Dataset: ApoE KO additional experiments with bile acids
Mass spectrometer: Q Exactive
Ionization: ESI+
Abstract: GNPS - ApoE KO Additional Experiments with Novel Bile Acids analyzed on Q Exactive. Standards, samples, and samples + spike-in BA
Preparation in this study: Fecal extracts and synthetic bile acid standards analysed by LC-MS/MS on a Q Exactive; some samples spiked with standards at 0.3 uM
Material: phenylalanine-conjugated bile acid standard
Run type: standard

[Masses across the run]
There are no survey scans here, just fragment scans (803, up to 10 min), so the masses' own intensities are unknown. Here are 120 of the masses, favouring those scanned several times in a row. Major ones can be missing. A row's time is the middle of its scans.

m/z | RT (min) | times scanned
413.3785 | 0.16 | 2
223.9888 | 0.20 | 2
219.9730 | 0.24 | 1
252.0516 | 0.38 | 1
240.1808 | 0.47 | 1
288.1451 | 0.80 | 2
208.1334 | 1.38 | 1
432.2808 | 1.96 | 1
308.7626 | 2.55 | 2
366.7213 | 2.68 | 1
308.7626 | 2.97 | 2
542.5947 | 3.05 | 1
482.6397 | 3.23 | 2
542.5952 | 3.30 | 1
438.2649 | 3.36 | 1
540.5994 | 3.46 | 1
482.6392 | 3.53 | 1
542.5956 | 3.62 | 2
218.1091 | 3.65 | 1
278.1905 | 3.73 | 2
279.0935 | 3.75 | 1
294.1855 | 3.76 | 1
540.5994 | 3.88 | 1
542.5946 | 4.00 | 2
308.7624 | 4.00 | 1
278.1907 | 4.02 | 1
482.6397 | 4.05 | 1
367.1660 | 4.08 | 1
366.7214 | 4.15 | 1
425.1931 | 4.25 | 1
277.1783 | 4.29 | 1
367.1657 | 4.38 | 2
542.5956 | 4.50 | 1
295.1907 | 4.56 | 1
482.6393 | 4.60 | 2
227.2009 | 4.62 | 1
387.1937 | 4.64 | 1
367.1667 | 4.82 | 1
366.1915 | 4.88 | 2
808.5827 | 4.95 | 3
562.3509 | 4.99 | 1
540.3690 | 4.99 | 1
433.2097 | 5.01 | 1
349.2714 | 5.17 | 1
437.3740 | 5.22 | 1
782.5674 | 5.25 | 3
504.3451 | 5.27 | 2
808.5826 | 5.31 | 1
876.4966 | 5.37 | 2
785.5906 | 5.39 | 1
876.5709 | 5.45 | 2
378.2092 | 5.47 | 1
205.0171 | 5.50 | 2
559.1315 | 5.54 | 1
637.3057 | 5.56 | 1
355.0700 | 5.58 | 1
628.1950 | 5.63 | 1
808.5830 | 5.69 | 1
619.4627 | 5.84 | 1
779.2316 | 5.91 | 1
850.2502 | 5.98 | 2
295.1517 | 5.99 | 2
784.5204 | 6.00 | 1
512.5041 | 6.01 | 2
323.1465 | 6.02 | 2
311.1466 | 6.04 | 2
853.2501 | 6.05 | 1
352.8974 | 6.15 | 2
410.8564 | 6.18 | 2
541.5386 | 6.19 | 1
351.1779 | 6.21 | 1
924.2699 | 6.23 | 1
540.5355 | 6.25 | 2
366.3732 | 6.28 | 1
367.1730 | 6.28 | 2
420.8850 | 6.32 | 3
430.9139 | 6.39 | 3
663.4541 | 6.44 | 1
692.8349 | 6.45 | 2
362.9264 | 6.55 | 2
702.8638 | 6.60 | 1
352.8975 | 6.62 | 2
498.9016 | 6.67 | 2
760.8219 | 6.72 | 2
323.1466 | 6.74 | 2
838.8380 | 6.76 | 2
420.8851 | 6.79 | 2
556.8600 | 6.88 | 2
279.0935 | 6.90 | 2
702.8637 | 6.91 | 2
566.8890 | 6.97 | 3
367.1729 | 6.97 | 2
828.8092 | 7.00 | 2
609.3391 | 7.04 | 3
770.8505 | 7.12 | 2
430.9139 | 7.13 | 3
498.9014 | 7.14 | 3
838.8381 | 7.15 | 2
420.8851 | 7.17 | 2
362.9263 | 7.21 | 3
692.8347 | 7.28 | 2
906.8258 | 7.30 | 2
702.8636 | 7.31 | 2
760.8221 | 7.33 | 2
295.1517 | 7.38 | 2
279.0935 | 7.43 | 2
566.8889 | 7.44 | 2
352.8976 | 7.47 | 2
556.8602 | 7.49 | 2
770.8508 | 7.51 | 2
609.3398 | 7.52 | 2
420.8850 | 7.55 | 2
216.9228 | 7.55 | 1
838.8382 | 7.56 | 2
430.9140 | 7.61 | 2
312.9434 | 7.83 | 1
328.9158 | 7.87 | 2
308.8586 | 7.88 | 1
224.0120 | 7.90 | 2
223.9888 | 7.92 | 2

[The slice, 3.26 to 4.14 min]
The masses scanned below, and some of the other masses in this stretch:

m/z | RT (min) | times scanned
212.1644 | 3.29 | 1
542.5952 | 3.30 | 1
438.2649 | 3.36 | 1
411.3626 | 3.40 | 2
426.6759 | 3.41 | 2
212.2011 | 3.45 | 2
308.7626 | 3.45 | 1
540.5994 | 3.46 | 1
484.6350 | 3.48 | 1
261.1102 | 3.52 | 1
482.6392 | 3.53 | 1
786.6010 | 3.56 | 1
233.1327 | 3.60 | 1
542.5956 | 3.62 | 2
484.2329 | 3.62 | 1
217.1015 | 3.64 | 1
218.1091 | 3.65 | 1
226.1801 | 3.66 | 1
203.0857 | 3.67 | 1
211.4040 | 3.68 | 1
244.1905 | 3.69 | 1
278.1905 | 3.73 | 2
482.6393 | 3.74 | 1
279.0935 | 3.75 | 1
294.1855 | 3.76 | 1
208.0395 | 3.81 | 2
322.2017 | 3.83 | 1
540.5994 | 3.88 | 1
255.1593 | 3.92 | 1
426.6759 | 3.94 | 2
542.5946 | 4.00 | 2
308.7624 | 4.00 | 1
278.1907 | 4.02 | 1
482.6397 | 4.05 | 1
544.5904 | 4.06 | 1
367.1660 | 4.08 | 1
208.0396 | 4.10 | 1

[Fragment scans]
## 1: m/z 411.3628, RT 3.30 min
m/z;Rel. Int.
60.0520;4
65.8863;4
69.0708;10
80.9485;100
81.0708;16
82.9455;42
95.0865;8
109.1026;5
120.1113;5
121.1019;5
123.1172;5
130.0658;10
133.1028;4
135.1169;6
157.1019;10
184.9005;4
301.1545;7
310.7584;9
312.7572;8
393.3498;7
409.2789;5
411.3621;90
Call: Tentative composition C29H47O+. Another ion of the same compound would help confirm this. Some main peaks are unassigned, so the spectrum may be mixed.

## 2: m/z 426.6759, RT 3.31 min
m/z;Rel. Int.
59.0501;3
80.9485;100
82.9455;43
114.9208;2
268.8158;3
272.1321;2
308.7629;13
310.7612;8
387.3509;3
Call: Reads as inorganic or metal-containing ion. Estimated probability 0.80.

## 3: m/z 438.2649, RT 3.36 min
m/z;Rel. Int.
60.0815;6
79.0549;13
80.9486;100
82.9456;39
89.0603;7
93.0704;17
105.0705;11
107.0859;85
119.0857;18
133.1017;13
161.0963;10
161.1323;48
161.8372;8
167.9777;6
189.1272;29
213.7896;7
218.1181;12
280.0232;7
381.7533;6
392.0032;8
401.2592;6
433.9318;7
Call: Tentative composition C27H36NO4+. Estimated probability 0.67.
Fragment ions:
  60.0815 C3H10N+
  79.0549 C6H7+
  93.0704 C7H9+
  105.0705 C8H9+
  107.0859 C8H11+
  119.0857 C9H11+
  133.1017 C10H13+
  161.0963 C11H13O+
  161.1323 C12H17+
  189.1272 C13H17O+
  218.1181 C13H16NO2+

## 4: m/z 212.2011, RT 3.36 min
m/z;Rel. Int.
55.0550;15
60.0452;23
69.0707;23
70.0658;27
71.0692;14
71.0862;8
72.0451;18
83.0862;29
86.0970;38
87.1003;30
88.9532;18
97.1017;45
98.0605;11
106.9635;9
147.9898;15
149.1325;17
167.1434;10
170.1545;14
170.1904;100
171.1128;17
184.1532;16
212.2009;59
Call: C13H26NO+; most likely C13H25NO as [M+H]+. No structure assigned. Estimated probability 0.78.
Fragment ions:
  55.0550 C4H7+
  60.0452 C2H6NO+
  69.0707 C5H9+
  70.0658 C4H8N+
  71.0862 C5H11+
  72.0451 C3H6NO+
  83.0862 C6H11+
  86.0970 C5H12N+
  97.1017 C7H13+
  98.0605 C5H8NO+
  149.1325 C11H17+
  167.1434 C11H19O+ (C2H7N lost)
  170.1545 C10H20NO+ (C3H6 lost)
  170.1904 C11H24N+ (C2H2O lost)
  212.2009 C13H26NO+ precursor
Structure candidates for C13H25NO [M+H]+, most likely first:
  N-undec-10-enylacetamide, C=CCCCCCCCCCNC(C)=O, p=0.42
  none of these, p=0.58

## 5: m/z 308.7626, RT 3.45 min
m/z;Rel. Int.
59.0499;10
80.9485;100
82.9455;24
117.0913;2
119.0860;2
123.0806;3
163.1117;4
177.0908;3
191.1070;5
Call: Reads as inorganic or metal-containing ion. Estimated probability 0.80.

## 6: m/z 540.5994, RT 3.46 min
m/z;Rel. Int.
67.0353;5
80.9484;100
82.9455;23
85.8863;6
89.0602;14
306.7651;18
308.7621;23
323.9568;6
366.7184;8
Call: Reads as inorganic or metal-containing ion. Estimated probability 0.80.

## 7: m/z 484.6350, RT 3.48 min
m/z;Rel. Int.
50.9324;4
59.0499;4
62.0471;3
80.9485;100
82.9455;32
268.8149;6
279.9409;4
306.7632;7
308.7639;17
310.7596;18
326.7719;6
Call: Reads as inorganic or metal-containing ion. Estimated probability 0.80.

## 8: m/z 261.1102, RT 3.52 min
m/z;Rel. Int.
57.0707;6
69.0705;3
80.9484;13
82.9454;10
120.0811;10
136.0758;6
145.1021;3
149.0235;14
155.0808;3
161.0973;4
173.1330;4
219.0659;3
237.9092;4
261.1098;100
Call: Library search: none. No formula scored well. Low-mass fragments fit 145.1021 C11H13+, 136.0758 C8H10NO+, 120.0811 C8H10N+, 69.0705 C5H9+. Possible markers: 136.0758 (tyrosine immonium), 120.0811 (phenylalanine immonium).

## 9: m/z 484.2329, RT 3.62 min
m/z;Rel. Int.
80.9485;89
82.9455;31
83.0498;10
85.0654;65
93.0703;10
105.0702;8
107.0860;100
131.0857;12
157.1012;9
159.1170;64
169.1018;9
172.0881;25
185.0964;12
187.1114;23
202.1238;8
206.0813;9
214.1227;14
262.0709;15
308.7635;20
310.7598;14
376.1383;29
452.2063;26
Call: Ion formula C27H34NO7+; adduct and structure open. A better scan would help confirm this. Estimated probability 0.91.
Fragment ions:
  83.0498 C5H7O+
  85.0654 C5H9O+
  93.0703 C7H9+
  105.0702 C8H9+
  107.0860 C8H11+
  131.0857 C10H11+
  157.1012 C12H13+
  159.1170 C12H15+
  169.1018 C13H13+
  172.0881 C12H12O+•
  185.0964 C13H13O+
  187.1114 C13H15O+
  202.1238 C13H16NO+
  206.0813 C11H12NO3+
  214.1227 C14H16NO+
  262.0709 C13H12NO5+
  452.2063 C26H30NO6+ (CH4O lost)

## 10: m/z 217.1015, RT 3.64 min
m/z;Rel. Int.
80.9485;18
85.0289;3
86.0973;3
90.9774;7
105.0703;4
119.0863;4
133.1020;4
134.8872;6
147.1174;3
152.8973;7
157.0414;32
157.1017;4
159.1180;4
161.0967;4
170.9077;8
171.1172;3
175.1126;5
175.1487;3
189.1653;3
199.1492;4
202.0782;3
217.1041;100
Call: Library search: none. No formula scored well. Low-mass fragments fit 85.0289 C4H5O2+.

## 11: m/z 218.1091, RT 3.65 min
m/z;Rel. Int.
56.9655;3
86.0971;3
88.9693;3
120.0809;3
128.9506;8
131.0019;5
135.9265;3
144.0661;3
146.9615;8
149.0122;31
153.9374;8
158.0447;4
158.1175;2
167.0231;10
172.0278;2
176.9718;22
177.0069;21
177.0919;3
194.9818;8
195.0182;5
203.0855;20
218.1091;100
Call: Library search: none. No formula scored well.

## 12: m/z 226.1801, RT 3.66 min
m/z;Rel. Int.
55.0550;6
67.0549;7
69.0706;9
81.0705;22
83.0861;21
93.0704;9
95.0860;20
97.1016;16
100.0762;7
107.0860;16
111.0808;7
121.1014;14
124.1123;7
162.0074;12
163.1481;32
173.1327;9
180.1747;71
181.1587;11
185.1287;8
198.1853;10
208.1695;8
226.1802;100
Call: Ion formula C13H24NO2+; adduct and structure open. Estimated probability 1.00.
Fragment ions:
  55.0550 C4H7+
  67.0549 C5H7+
  69.0706 C5H9+
  81.0705 C6H9+
  83.0861 C6H11+
  93.0704 C7H9+
  95.0860 C7H11+
  97.1016 C7H13+
  100.0762 C5H10NO+
  107.0860 C8H11+
  111.0808 C7H11O+
  121.1014 C9H13+
  124.1123 C8H14N+
  163.1481 C12H19+ (CH5NO2 lost)
  173.1327 C13H17+ (2 H2O + NH3 lost)
  180.1747 C12H22N+ (CH2O2 lost)
  181.1587 C12H21O+ (CH3NO lost)
  198.1853 C12H24NO+ (CO lost)
  208.1695 C13H22NO+ (H2O lost)
  226.1802 C13H24NO2+ precursor

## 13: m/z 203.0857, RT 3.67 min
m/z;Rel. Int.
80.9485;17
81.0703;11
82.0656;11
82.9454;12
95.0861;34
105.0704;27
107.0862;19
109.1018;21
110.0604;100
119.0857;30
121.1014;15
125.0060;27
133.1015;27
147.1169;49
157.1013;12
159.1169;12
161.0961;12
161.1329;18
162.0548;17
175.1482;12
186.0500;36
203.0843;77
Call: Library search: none. No formula scored well. Low-mass fragments fit 110.0604 C6H8NO+, 109.1018 C8H13+, 107.0862 C8H11+, 95.0861 C7H11+, 82.0656 C5H8N+, 81.0703 C6H9+.

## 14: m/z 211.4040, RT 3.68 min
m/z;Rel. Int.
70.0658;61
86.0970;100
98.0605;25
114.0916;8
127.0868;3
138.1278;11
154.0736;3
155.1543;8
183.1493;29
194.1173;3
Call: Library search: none. No formula scored well.

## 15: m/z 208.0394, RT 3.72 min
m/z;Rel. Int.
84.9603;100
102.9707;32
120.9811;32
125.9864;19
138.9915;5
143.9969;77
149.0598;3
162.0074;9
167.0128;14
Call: Probably not a sample metabolite as such: calcium adduct ion, CaC7H10N3O2+. Estimated probability 0.80.

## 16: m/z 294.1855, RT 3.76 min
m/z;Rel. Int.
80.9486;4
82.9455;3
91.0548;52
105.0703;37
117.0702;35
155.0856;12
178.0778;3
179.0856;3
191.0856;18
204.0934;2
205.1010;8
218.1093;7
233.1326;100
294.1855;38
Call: Ion formula C20H24NO+; adduct and structure open. Estimated probability 1.00. Class: Dibenzocycloheptenes.
Fragment ions:
  91.0548 C7H7+
  105.0703 C8H9+
  117.0702 C9H9+
  155.0856 C12H11+
  191.0856 C15H11+
  205.1010 C16H13+ (C4H11NO lost)
  233.1326 C18H17+ (C2H7NO lost)
  294.1855 C20H24NO+ precursor

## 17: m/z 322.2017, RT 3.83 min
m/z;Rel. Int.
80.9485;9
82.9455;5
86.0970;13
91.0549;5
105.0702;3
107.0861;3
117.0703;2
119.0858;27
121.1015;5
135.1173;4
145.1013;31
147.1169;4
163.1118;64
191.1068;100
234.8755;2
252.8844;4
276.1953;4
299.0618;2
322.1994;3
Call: Putatively CFA-L-isoleucine (C18H27NO4, [M+H]+): CCC1C=C(C(=O)NC(C(=O)O)C(C)CC)C2CCC(=O)C2C1 Could also be CCC1CC2C(=O)CCC2C(C(=O)N=C(C(=O)O)C(C)CC)C1. (Carboxylic acids and derivatives).
Fragment ions:
  86.0970 C5H12N+
  91.0549 C7H7+
  105.0702 C8H9+
  107.0861 C8H11+
  117.0703 C9H9+
  119.0858 C9H11+
  121.1015 C9H13+
  135.1173 C10H15+
  145.1013 C11H13+
  147.1169 C11H15+
  163.1118 C11H15O+
  191.1068 C12H15O2+
  322.1994 C18H28NO4+ precursor

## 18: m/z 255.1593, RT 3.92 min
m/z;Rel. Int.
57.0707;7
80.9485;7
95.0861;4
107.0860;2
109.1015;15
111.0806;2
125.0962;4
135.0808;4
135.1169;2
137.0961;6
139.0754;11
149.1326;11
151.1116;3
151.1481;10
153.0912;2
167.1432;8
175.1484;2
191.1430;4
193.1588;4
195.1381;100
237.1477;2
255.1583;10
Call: Ion formula C14H23O4+; adduct and structure open. Estimated probability 0.99.
Fragment ions:
  57.0707 C4H9+
  95.0861 C7H11+
  109.1015 C8H13+
  137.0961 C9H13O+
  139.0754 C8H11O2+
  149.1326 C11H17+
  151.1481 C11H19+
  167.1432 C11H19O+ (C3H4O3 lost)
  191.1430 C13H19O+ (CH2O2 + H2O lost)
  195.1381 C12H19O2+ (C2H4O2 lost)
  255.1583 C14H23O4+ precursor

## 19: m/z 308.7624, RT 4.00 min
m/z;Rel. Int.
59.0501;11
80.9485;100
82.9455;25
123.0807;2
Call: Reads as inorganic or metal-containing ion. Estimated probability 0.80.

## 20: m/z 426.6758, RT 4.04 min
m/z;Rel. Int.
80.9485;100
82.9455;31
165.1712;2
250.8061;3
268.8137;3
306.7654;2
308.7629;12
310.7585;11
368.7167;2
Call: Reads as inorganic or metal-containing ion. Estimated probability 0.80.

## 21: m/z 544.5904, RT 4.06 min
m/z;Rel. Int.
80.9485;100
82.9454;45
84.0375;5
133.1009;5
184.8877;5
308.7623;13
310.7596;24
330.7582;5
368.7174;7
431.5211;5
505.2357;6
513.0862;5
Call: Reads as inorganic or metal-containing ion. Estimated probability 0.80.

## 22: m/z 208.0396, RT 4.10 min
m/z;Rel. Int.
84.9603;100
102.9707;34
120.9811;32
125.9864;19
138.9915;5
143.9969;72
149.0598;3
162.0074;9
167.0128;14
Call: Probably not a sample metabolite as such: calcium adduct ion, CaC7H10N3O2+. Estimated probability 0.80.

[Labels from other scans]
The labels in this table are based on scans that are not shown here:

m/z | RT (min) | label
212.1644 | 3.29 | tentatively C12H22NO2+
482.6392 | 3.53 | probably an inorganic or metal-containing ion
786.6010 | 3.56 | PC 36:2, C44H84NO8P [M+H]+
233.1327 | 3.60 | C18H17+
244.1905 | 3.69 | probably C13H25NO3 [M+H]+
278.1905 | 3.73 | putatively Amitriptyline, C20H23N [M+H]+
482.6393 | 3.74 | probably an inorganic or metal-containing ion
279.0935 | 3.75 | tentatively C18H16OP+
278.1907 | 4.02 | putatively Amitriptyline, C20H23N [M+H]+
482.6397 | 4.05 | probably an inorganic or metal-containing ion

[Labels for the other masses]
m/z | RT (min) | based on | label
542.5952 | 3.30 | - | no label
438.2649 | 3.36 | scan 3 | tentatively C27H36NO4+
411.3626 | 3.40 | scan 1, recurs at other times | tentatively C29H47O+ (the spectrum may be mixed) (perhaps background, or a peak's tail)
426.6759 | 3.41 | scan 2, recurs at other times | probably an inorganic or metal-containing ion (perhaps background, or a peak's tail)
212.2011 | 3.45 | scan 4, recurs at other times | probably C13H25NO [M+H]+ (perhaps background, or a peak's tail)
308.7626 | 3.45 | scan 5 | probably an inorganic or metal-containing ion
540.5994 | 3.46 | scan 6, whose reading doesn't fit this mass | no label
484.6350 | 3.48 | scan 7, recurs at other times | probably an inorganic or metal-containing ion (perhaps background, or a peak's tail)
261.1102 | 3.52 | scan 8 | no label
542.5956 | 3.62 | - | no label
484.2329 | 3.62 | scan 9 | probably C27H34NO7+
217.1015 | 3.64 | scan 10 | no label
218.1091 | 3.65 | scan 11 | no label
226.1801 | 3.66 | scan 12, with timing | probably [M+H-H2O]+ of the molecule that gives 244.1905 (C13H25NO3)
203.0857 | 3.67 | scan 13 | no label
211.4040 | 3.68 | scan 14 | no label
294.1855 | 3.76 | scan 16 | C20H24NO+
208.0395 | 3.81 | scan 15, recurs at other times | probably a calcium adduct ion (perhaps background, or a peak's tail)
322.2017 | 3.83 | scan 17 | putatively CFA-L-isoleucine or an isomer, C18H27NO4 [M+H]+
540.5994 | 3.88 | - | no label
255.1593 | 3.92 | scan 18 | C14H23O4+
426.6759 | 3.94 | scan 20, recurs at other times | probably an inorganic or metal-containing ion (perhaps background, or a peak's tail)
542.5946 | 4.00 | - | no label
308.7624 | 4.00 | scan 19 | probably an inorganic or metal-containing ion
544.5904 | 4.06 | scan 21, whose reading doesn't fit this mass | no label
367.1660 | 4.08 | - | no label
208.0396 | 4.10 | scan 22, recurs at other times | probably a calcium adduct ion (perhaps background, or a peak's tail)

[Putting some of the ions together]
- At 3.69 min, 2 masses probably come from one molecule, C13H25NO3: 244.1905 [M+H]+ and 226.1801 [M+H-H2O]+.